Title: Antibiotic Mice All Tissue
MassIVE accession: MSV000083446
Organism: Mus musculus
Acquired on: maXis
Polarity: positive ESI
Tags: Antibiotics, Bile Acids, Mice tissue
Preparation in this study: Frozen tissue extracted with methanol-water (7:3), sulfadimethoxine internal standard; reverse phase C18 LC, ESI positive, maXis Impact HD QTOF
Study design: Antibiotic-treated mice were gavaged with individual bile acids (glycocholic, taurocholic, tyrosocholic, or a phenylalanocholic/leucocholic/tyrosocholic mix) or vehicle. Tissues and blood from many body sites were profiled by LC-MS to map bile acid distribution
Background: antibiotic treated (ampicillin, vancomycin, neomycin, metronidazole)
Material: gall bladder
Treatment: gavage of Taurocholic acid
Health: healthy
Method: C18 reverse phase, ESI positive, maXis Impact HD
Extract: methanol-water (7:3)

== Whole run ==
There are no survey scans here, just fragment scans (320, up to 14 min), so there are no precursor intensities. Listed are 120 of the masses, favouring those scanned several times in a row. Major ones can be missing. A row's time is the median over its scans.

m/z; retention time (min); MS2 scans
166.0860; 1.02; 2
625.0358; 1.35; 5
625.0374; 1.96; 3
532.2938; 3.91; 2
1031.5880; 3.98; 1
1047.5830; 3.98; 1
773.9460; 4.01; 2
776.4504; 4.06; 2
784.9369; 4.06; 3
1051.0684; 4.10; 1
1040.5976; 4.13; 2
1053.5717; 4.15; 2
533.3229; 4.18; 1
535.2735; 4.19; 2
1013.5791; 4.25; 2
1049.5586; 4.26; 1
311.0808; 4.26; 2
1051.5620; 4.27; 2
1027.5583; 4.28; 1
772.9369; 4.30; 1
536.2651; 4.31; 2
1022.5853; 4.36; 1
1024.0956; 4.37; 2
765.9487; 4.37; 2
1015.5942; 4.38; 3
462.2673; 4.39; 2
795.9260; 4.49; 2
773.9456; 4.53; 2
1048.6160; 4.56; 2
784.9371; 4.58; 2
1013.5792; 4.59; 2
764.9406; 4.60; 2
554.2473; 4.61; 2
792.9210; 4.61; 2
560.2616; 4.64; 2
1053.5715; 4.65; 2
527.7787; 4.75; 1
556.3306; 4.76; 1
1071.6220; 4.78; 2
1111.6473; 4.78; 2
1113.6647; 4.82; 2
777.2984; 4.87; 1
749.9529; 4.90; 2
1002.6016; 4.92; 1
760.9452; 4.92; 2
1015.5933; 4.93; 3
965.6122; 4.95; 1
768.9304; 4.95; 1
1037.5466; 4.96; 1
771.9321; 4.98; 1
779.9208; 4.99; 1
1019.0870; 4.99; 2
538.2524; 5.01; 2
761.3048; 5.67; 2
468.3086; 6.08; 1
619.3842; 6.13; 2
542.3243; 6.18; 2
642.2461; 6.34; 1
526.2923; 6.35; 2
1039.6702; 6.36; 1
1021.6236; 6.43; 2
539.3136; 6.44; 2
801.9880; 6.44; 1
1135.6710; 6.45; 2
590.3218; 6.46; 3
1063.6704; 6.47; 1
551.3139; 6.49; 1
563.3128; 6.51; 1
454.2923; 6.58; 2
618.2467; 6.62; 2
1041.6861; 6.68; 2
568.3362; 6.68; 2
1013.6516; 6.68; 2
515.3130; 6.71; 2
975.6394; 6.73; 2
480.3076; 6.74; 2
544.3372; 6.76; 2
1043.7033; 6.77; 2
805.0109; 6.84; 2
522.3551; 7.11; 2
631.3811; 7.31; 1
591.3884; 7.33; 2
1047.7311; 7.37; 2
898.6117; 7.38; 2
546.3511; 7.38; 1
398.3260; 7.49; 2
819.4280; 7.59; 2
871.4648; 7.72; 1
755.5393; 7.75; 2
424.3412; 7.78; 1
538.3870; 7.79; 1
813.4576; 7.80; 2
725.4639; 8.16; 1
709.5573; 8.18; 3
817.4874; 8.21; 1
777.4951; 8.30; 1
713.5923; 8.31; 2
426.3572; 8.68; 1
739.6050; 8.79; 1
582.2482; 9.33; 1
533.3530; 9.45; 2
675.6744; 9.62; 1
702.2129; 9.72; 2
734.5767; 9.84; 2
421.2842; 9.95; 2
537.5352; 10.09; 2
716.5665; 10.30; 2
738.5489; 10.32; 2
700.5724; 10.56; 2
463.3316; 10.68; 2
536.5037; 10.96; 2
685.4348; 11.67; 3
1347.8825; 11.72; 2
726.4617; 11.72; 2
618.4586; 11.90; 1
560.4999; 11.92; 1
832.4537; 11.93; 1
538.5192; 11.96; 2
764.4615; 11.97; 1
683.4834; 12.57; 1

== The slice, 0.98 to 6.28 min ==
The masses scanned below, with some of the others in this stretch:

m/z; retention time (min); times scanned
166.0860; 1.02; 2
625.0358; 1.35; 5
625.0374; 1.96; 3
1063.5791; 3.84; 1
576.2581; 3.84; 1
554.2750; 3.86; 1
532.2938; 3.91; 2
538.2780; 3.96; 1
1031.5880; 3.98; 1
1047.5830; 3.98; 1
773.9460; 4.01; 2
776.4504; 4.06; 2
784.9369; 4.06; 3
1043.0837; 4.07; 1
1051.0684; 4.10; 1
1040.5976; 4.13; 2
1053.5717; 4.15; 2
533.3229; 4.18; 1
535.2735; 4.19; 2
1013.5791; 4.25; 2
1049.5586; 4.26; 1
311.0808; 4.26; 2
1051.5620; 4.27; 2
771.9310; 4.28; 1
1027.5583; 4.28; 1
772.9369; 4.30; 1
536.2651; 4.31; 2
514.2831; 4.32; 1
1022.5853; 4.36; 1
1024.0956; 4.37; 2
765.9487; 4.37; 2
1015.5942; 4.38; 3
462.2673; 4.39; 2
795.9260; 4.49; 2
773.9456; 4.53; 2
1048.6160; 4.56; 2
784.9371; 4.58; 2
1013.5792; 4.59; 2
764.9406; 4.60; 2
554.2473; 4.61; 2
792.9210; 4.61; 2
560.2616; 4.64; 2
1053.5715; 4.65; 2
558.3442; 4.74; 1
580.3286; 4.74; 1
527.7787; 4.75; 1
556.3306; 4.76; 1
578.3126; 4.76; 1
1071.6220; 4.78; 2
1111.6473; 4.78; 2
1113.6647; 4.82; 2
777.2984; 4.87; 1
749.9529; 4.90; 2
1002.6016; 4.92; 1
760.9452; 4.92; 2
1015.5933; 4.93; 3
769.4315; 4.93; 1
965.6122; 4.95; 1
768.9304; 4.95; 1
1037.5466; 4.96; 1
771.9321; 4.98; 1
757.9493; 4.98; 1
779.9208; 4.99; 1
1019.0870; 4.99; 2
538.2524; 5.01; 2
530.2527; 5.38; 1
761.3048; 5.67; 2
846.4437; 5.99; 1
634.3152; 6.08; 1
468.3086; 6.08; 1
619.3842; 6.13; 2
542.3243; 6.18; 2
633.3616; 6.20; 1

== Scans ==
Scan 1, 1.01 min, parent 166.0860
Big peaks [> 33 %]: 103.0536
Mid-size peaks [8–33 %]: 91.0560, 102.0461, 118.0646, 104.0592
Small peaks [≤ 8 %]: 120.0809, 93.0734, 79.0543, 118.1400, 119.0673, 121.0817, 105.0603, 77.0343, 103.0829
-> Tentatively Phenylalanine, NC(Cc1ccccc1)C(=O)O (C9H11NO2, [M+H]+).
Annotated peaks:
  102.0461 C8H6+•
  103.0536 C8H7+ (loss of CH5NO2)
  118.0646 C8H8N+ (loss of CH4O2)
  120.0809 C8H10N+ (loss of CH2O2)
Possible structures for C9H11NO2 [M+H]+ (probability):
  Phenylalanine, NC(Cc1ccccc1)C(=O)O: 0.68
  none of these: 0.32

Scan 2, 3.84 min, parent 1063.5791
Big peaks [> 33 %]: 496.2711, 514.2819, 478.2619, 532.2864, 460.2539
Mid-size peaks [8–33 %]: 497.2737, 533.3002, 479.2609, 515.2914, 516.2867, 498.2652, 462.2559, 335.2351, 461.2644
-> The ion is C52H91N2O16S2+. Class: Steroids and steroid derivatives.

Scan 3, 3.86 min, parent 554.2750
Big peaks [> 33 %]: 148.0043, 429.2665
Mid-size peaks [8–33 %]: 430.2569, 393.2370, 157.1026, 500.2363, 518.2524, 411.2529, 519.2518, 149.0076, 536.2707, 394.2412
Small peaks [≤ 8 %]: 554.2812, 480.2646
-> The ion is C26H45NNaO8S+. Class: Steroids and steroid derivatives.
Annotated peaks:
  148.0043 C2H7NNaO3S+
  411.2529 C21H40NaO4S+
  480.2646 C22H42NO8S+ (loss of C4H3Na)
  554.2812 precursor

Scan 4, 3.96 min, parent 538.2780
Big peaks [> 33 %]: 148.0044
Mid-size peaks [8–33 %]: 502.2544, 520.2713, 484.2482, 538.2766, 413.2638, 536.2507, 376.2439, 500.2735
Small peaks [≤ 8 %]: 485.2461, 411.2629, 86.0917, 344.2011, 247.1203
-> Tentative composition C26H45NNaO7S+. Class: Steroids and steroid derivatives.
Annotated peaks:
  148.0044 C2H7NNaO3S+
  344.2011 C19H31NNaOS+
  376.2439 C20H35NNaO4+
  413.2638 C24H38NaO4+
  520.2713 C26H43NNaO6S+ (loss of H2O)
  538.2766 precursor

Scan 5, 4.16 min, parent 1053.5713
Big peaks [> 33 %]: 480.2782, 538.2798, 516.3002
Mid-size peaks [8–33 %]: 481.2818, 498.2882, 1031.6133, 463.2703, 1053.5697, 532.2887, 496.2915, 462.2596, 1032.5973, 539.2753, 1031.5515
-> Tentative composition C52H90N2NaO14S2+.
Annotated peaks:
  462.2596 C27H37NNaO4+
  1053.5697 precursor

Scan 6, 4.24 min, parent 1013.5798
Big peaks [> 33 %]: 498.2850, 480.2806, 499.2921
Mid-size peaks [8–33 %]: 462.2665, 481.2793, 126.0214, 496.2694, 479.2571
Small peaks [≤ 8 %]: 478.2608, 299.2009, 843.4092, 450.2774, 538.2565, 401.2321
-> Tentative composition C52H89N2O13S2+. This ion alone may not settle the call.
Annotated peaks:
  126.0214 C2H8NO3S+
  299.2009 C20H27O2+
  450.2774 C32H36NO+
  462.2665 C26H40NO4S+
  843.4092 C41H67N2O12S2+

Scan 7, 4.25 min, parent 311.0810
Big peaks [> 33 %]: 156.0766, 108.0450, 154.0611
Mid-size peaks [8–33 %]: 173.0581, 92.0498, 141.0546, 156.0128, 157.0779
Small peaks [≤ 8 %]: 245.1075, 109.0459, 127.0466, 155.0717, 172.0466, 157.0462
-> Likely Sulfadimethoxine, COc1cc(NS(=O)(=O)c2ccc(N)cc2)nc(OC)n1 (C12H14N4O4S, [M+H]+). Class: Benzene and substituted derivatives.
Annotated peaks:
  92.0498 C6H6N+ (piece *c1ccc(N)cc1)
  108.0450 C6H6NO+
  141.0546 C7H9O3+
  154.0611 C6H8N3O2+ (piece *Nc1cc(OC)nc(OC)n1)
  156.0766 C6H10N3O2+ (piece *Nc1cc(OC)nc(OC)n1)
  173.0581 C9H7N3O+•
Possible structures for C12H14N4O4S [M+H]+ (probability):
  Sulfadimethoxine, COc1cc(NS(=O)(=O)c2ccc(N)cc2)nc(OC)n1: 0.77
  Sulfadoxine, COc1ncnc(NS(=O)(=O)c2ccc(N)cc2)c1OC: 0.08
  sulphamoprine, COc1cc(OC)nc(NS(=O)(=O)c2ccc(N)cc2)n1: 0.07
  none of these: 0.08

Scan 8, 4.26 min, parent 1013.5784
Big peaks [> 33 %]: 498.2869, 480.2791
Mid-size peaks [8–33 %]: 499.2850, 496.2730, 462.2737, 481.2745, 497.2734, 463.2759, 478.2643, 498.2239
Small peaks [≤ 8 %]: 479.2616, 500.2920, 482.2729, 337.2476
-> The ion is C52H89N2O13S2+. This ion alone may not settle the call.
Annotated peaks:
  337.2476 C19H33N2O3+

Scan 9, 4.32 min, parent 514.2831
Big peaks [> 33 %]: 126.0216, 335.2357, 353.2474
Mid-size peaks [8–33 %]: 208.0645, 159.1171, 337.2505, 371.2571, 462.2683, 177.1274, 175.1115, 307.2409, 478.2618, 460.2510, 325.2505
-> The ion is C26H44NO7S+. Class: Steroids and steroid derivatives.
Annotated peaks:
  126.0216 C2H8NO3S+
  159.1171 C12H15+
  175.1115 C12H15O+
  177.1274 C12H17O+
  208.0645 C7H14NO4S+
  307.2409 C23H31+
  325.2505 C23H33O+
  335.2357 C24H31O+
  337.2505 C24H33O+
  353.2474 C24H33O2+
  371.2571 C24H35O3+
  460.2510 C26H38NO4S+ (loss of 3 H2O)
  478.2618 C26H40NO5S+ (loss of 2 H2O)

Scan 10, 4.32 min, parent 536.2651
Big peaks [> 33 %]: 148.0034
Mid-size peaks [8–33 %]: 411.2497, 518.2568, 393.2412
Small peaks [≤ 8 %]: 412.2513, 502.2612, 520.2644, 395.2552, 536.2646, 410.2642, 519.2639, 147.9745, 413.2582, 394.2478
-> The ion is C26H43NNaO7S+. Class: Steroids and steroid derivatives.
Annotated peaks:
  395.2552 C24H36NaO3+
  411.2497 C24H36NaO4+
  518.2568 C26H41NNaO6S+ (loss of H2O)
  536.2646 precursor

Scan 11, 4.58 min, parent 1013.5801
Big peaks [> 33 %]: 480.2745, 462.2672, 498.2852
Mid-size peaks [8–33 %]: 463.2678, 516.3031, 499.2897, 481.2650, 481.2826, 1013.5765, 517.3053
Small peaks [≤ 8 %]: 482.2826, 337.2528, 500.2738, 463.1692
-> Tentative composition C52H89N2O13S2+. This ion alone may not settle the call.
Annotated peaks:
  482.2826 C36H36N+
  1013.5765 precursor

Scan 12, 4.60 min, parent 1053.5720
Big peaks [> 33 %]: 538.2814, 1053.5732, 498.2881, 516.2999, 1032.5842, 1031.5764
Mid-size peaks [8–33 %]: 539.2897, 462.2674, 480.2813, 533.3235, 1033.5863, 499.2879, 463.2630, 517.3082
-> The ion is C52H90N2NaO14S2+.

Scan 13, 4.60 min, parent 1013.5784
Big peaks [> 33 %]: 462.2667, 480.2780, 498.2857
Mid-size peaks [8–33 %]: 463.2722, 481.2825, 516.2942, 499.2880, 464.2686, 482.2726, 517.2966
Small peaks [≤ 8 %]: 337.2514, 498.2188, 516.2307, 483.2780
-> Tentative composition C52H89N2O13S2+. This ion alone may not settle the call.
Annotated peaks:
  462.2667 C26H40NO4S+

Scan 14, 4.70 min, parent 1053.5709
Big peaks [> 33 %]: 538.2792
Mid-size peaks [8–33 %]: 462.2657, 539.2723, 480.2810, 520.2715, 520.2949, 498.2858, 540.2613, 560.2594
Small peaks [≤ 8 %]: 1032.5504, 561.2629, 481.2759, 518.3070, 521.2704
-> The ion is C52H90N2NaO14S2+. Much of the strong signal is not assigned to this ion.

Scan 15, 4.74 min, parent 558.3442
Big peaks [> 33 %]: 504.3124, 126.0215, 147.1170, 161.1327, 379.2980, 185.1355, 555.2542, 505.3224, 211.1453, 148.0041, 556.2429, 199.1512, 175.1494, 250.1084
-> Likely formula C29H51NO7S ([M+H]+, ion C29H52NO7S+). Class: Steroids and steroid derivatives.
Annotated peaks:
  126.0215 C2H8NO3S+
  147.1170 C11H15+
  161.1327 C12H17+
  185.1355 C11H21S+
  199.1512 C12H23S+
  250.1084 C13H16NO4+
  379.2980 C27H39O+
  504.3124 C29H46NO4S+ (loss of 3 H2O)
  505.3224 C29H47NO4S+•
Possible structures for C29H51NO7S [M+H]+ (probability):
  CC(CCCC(C)C1CCC2C3C(O)CC4CC(O)CC(O)C4(C)C3CCC12C)C(=O)NCCS(=O)(=O)O: 0.08
  CC(CCCC(C)C1CCC2C3C(O)CC4CC(O)CCC4(C)C3CC(O)C12C)C(=O)NCCS(=O)(=O)O: 0.04
  none of these: 0.88

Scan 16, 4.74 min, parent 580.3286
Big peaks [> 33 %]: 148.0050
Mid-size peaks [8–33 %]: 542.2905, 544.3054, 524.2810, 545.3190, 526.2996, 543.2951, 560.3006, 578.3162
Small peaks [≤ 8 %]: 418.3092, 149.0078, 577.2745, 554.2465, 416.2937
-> Tentative composition C29H51NNaO7S+.

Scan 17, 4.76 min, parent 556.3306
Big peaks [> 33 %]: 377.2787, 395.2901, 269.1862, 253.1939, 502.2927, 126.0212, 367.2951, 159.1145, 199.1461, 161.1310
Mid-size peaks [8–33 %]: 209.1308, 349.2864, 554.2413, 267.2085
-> Tentative composition C29H50NO7S+. A better scan would help confirm this.

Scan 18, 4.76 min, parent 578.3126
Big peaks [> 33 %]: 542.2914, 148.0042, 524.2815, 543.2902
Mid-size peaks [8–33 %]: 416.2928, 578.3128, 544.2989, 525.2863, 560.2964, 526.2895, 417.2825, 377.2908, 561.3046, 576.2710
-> The ion is C29H49NNaO7S+. Class: Steroids and steroid derivatives.
Annotated peaks:
  148.0042 C2H7NNaO3S+
  377.2908 C20H41O6+
  578.3128 precursor

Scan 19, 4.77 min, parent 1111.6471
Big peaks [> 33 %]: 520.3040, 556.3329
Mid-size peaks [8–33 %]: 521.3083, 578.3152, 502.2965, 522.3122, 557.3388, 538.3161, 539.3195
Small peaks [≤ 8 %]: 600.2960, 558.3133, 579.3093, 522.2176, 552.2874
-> The ion is C58H99N2O14S2+. This ion alone may not settle the call. Much of the strong signal is not assigned to this ion.

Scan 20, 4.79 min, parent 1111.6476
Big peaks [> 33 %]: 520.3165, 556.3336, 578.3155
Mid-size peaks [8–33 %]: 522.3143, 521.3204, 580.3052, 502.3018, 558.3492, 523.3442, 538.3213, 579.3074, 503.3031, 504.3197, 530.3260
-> The ion is C58H99N2O14S2+. This ion alone may not settle the call. Much of the strong signal is not assigned to this ion.

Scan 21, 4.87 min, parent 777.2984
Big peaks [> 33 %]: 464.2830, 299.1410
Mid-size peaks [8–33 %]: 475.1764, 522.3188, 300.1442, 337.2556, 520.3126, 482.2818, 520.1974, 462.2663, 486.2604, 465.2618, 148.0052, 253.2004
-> Tentative composition C39H45N4O13+. A better scan would help confirm this.

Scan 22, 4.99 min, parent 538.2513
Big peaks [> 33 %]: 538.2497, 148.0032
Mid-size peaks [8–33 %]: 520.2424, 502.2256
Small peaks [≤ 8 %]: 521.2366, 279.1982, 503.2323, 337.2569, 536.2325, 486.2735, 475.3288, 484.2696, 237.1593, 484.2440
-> Precursor loses H2O to 520.2424. Ranked ion formulas (unconfirmed): C30H34F2N3O4+, score 0.17; C27H35F3N3O5+, score 0.11.

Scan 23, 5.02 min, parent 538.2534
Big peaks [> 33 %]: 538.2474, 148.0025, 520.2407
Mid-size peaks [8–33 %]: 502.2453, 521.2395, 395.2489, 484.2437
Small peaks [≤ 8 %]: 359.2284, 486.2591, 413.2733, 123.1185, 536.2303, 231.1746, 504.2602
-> Ranked ion formulas (unconfirmed): C25H42NNaO8P+, score 0.53. Top candidate: [M+Na]+ of C25H42NO8P. If C25H42NNaO8P+: fragment formulas: 520.2407 C25H40NNaO7P+, 231.1746 C16H23O+.

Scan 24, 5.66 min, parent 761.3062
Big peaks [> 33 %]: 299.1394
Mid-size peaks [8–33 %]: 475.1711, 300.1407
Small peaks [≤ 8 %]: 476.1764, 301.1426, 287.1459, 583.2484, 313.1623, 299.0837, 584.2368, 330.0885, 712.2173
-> [M+H]+ of C39H44N4O12; a weak lead is Bilirubin glucuronide, C=CC1=C(C)C(=Cc2[nH]c(Cc3[nH]c(C=C4NC(=O)C(C)=C4C=C)c(C)c3CCC(=O)O)c(CCC(=O)OC3OC(C(=O)O)C(O)C(O)C3O)c2C)NC1=O or something close to it. Class: Tetrapyrroles and derivatives.
Annotated peaks:
  299.1394 C17H19N2O3+
  475.1711 C23H27N2O9+
Possible structures for C39H44N4O12 [M+H]+ (probability):
  Bilirubin glucuronide, C=CC1=C(C)C(=Cc2[nH]c(Cc3[nH]c(C=C4NC(=O)C(C)=C4C=C)c(C)c3CCC(=O)O)c(CCC(=O)OC3OC(C(=O)O)C(O)C(O)C3O)c2C)NC1=O: 0.23
  mono(glucosyluronic acid)bilirubin, C=CC1=C(C)C(=Cc2[nH]c(Cc3[nH]c(C=C4NC(=O)C(C)=C4C=C)c(C)c3CCC(=O)OC3OC(C(=O)O)C(O)C(O)C3O)c(CCC(=O)O)c2C)NC1=O: 0.21
  C=CC1=C(C)C(=Cc2[nH]c(Cc3[nH]c(C=C4NC(=O)C(C)=C4C=C)c(C)c3CCC(=O)O)c(CCC(=O)OC3C(O)C(O)OC(C(=O)O)C3O)c2C)NC1=O: 0.03
  C=CC1=C(C)C(=Cc2[nH]c(Cc3[nH]c(C=C4NC(=O)C(C)=C4C=C)c(C)c3CCC(=O)O)c(CCC(=O)OC3C(O)OC(C(=O)O)C(O)C3O)c2C)NC1=O: 0.03
  none of these: 0.50

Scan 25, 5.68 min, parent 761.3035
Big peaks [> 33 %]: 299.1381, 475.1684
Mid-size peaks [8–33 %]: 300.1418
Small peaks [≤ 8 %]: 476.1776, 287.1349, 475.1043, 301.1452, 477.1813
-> [M+H]+ of C39H44N4O12; a weak lead is Bilirubin glucuronide, C=CC1=C(C)C(=Cc2[nH]c(Cc3[nH]c(C=C4NC(=O)C(C)=C4C=C)c(C)c3CCC(=O)O)c(CCC(=O)OC3OC(C(=O)O)C(O)C(O)C3O)c2C)NC1=O or something close to it. Class: Tetrapyrroles and derivatives.
Annotated peaks:
  299.1381 C17H19N2O3+
  476.1776 C20H30NO12+
Possible structures for C39H44N4O12 [M+H]+ (probability):
  Bilirubin glucuronide, C=CC1=C(C)C(=Cc2[nH]c(Cc3[nH]c(C=C4NC(=O)C(C)=C4C=C)c(C)c3CCC(=O)O)c(CCC(=O)OC3OC(C(=O)O)C(O)C(O)C3O)c2C)NC1=O: 0.23
  mono(glucosyluronic acid)bilirubin, C=CC1=C(C)C(=Cc2[nH]c(Cc3[nH]c(C=C4NC(=O)C(C)=C4C=C)c(C)c3CCC(=O)OC3OC(C(=O)O)C(O)C(O)C3O)c(CCC(=O)O)c2C)NC1=O: 0.21
  C=CC1=C(C)C(=Cc2[nH]c(Cc3[nH]c(C=C4NC(=O)C(C)=C4C=C)c(C)c3CCC(=O)O)c(CCC(=O)OC3C(O)C(O)OC(C(=O)O)C3O)c2C)NC1=O: 0.03
  C=CC1=C(C)C(=Cc2[nH]c(Cc3[nH]c(C=C4NC(=O)C(C)=C4C=C)c(C)c3CCC(=O)O)c(CCC(=O)OC3C(O)OC(C(=O)O)C(O)C3O)c2C)NC1=O: 0.03
  none of these: 0.50

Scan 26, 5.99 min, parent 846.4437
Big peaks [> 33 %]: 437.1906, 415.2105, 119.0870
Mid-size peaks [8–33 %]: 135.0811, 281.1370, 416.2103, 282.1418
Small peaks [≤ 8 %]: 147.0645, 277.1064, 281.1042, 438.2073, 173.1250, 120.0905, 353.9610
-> Tentative composition C48H64NO12+. This ion alone may not settle the call.
Annotated peaks:
  135.0811 C9H11O+
  147.0645 C6H11O4+
  277.1064 C15H17O5+
  281.1370 C15H21O5+
  415.2105 C24H31O6+
  416.2103 C16H34NO11+
  437.1906 C33H25O+
  438.2073 C29H28NO3+

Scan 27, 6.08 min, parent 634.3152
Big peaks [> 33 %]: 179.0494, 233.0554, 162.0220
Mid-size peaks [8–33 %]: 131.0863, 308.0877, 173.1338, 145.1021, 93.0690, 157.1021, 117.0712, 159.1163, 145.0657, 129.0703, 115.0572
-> Tentative composition C32H48N3O8S+. Class: Carboxylic acids and derivatives.
Annotated peaks:
  93.0690 C7H9+
  115.0572 C6H11S+
  129.0703 C10H9+
  131.0863 C10H11+
  159.1163 C12H15+
  162.0220 C5H8NO3S+
  179.0494 C13H7O+
  233.0554 C11H9N2O4+
  308.0877 C13H14N3O6+

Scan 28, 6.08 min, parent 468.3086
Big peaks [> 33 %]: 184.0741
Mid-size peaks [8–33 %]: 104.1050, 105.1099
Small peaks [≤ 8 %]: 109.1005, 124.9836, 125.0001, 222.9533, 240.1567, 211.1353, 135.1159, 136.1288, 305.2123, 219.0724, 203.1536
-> Tentative composition C22H47NO7P+. Class: Glycerophospholipids. A better scan would help confirm this.
Annotated peaks:
  109.1005 C8H13+
  125.0001 C2H6O4P+
  135.1159 C10H15+
  184.0741 C5H15NO4P+
  305.2123 C19H29O3+

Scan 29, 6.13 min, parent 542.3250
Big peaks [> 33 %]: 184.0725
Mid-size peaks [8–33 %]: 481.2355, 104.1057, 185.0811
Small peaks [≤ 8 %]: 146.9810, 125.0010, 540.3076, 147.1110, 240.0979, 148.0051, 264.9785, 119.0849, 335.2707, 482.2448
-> Probably LPC 20:5, C28H48NO7P, as [M+H]+.
Annotated peaks:
  184.0725 C5H15NO4P+
  185.0811 C9H13O4+

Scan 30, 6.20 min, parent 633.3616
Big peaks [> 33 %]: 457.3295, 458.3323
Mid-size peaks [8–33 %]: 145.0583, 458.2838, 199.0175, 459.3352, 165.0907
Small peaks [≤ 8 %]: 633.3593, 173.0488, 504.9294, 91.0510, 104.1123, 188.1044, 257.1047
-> Likely formula C33H54O10 ([M+Na]+, ion C33H54NaO10+). A better scan would help confirm this.
Annotated peaks:
  165.0907 C10H13O2+
  457.3295 C27H46NaO4+
  633.3593 precursor

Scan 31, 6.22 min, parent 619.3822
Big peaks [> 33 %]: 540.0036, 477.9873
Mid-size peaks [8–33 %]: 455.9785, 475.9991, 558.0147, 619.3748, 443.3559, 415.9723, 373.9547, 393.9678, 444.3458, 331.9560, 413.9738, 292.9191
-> Tentative composition C33H56NaO9+. This ion alone may not settle the call. Much of the strong signal is not assigned to this ion.

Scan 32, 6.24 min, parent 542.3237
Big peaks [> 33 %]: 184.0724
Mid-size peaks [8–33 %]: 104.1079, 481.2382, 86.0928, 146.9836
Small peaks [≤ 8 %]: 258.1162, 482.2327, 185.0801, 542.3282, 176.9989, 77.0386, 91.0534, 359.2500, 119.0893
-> Probably LPC 20:5, C28H48NO7P, as [M+H]+.
Annotated peaks:
  77.0386 C6H5+
  146.9836 C4H4O4P+
  184.0724 C5H15NO4P+
  185.0801 C9H13O4+
  542.3282 precursor

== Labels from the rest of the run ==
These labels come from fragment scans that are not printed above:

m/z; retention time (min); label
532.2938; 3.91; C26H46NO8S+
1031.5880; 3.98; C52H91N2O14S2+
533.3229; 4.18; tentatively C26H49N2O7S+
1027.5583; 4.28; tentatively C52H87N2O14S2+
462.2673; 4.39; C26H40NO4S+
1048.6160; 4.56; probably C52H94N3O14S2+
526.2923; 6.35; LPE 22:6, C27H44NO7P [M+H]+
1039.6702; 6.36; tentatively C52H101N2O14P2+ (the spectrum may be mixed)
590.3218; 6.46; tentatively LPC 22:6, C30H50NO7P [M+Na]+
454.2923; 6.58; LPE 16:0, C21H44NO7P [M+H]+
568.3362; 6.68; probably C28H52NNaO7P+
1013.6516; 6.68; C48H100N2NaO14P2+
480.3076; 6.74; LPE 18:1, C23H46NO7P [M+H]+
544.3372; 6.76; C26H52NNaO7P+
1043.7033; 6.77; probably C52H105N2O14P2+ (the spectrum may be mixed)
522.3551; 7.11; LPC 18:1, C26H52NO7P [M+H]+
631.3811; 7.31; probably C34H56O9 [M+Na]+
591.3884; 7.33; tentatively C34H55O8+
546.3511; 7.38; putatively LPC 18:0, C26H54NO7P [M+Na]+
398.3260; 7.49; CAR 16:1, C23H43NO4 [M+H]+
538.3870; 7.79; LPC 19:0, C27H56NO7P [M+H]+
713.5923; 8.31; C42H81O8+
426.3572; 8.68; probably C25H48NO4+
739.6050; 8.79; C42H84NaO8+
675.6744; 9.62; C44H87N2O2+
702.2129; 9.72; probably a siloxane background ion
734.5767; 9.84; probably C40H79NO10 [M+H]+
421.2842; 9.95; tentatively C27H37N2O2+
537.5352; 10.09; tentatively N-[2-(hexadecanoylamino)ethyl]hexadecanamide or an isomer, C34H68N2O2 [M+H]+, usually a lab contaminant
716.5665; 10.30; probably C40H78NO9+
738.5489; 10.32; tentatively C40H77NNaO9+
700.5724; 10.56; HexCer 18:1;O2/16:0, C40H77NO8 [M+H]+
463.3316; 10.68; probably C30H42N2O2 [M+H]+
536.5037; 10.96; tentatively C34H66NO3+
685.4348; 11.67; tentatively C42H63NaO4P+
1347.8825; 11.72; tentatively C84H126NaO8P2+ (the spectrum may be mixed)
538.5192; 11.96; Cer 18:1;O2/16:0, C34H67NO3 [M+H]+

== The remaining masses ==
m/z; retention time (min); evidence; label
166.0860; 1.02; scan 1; tentatively Phenylalanine, C9H11NO2 [M+H]+
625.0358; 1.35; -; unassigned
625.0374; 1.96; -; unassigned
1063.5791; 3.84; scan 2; C52H91N2O16S2+
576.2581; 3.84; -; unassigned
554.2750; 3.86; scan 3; C26H45NNaO8S+
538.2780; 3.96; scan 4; tentatively C26H45NNaO7S+
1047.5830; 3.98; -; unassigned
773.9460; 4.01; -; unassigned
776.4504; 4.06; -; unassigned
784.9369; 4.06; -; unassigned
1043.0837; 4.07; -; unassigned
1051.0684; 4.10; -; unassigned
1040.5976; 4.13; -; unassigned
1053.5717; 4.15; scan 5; tentatively C52H90N2NaO14S2+
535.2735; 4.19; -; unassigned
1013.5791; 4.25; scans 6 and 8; tentatively C52H89N2O13S2+
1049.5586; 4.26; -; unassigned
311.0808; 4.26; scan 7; likely Sulfadimethoxine, C12H14N4O4S [M+H]+, often an added standard
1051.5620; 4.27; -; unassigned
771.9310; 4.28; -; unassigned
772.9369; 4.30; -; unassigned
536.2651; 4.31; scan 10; C26H43NNaO7S+
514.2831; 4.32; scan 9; C26H44NO7S+
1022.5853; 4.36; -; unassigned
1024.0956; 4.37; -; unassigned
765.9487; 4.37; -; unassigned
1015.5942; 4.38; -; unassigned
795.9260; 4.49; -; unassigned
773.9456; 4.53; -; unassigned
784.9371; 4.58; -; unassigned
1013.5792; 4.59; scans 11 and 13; tentatively C52H89N2O13S2+
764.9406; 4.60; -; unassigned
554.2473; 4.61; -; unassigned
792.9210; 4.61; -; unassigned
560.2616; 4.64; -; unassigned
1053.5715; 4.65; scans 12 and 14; probably C52H90N2NaO14S2+
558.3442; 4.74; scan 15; probably C29H51NO7S [M+H]+
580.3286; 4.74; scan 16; tentatively C29H51NNaO7S+
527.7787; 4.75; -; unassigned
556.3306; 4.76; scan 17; tentatively C29H50NO7S+
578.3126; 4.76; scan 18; C29H49NNaO7S+
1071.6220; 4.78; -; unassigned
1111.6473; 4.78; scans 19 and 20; probably C58H99N2O14S2+ (the spectrum may be mixed)
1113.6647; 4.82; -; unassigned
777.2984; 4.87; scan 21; tentatively C39H45N4O13+
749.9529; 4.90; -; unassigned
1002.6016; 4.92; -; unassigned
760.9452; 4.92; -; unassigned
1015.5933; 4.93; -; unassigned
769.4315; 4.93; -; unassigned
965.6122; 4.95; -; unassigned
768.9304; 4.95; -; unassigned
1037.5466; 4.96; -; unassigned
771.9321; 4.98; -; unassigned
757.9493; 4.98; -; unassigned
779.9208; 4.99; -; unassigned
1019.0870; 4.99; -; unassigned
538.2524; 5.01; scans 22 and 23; unassigned
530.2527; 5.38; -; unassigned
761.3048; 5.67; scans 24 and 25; tentatively Bilirubin glucuronide or an isomer, C39H44N4O12 [M+H]+
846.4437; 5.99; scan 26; tentatively C48H64NO12+
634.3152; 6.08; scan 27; tentatively C32H48N3O8S+
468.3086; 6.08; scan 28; tentatively C22H47NO7P+
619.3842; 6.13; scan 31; tentatively C33H56NaO9+ (the spectrum may be mixed)
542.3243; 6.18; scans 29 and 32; likely LPC 20:5, C28H48NO7P [M+H]+
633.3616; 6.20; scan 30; probably C33H54O10 [M+Na]+
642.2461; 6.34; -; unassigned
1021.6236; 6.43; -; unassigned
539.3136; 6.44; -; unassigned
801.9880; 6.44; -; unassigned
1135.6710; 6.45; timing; probably [2M+H]+ of the molecule that gives 590.3218 (tentatively LPC 22:6)
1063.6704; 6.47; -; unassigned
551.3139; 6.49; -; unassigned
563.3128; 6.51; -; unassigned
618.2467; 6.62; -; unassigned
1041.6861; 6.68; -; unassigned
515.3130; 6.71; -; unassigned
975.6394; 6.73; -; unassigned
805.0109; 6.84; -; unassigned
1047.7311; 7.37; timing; probably [2M+H]+ of the molecule that gives 546.3511 (putatively LPC 18:0)
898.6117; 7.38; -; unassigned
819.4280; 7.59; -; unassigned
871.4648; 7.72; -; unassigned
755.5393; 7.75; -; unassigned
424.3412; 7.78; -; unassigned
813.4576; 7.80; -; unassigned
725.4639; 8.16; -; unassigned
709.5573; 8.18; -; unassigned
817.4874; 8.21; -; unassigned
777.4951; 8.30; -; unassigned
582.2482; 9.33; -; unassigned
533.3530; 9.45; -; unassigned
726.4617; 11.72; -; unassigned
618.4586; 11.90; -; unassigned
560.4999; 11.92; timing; probably [M+Na]+ of the molecule that gives 538.5192 (Cer 18:1;O2/16:0)
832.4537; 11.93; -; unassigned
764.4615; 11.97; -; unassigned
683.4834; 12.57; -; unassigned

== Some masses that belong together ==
- At 6.46 min, 2 masses probably come from one molecule, tentatively LPC 22:6 (C30H50NO7P): 590.3218 [M+Na]+ and 1135.6710 [2M+H]+.
- At 7.38 min, 2 masses probably come from one molecule, putatively LPC 18:0 (C26H54NO7P): 546.3511 [M+Na]+ and 1047.7311 [2M+H]+.
- At 11.96 min, 2 masses probably come from one molecule, Cer 18:1;O2/16:0 (C34H67NO3): 538.5192 [M+H]+ and 560.4999 [M+Na]+.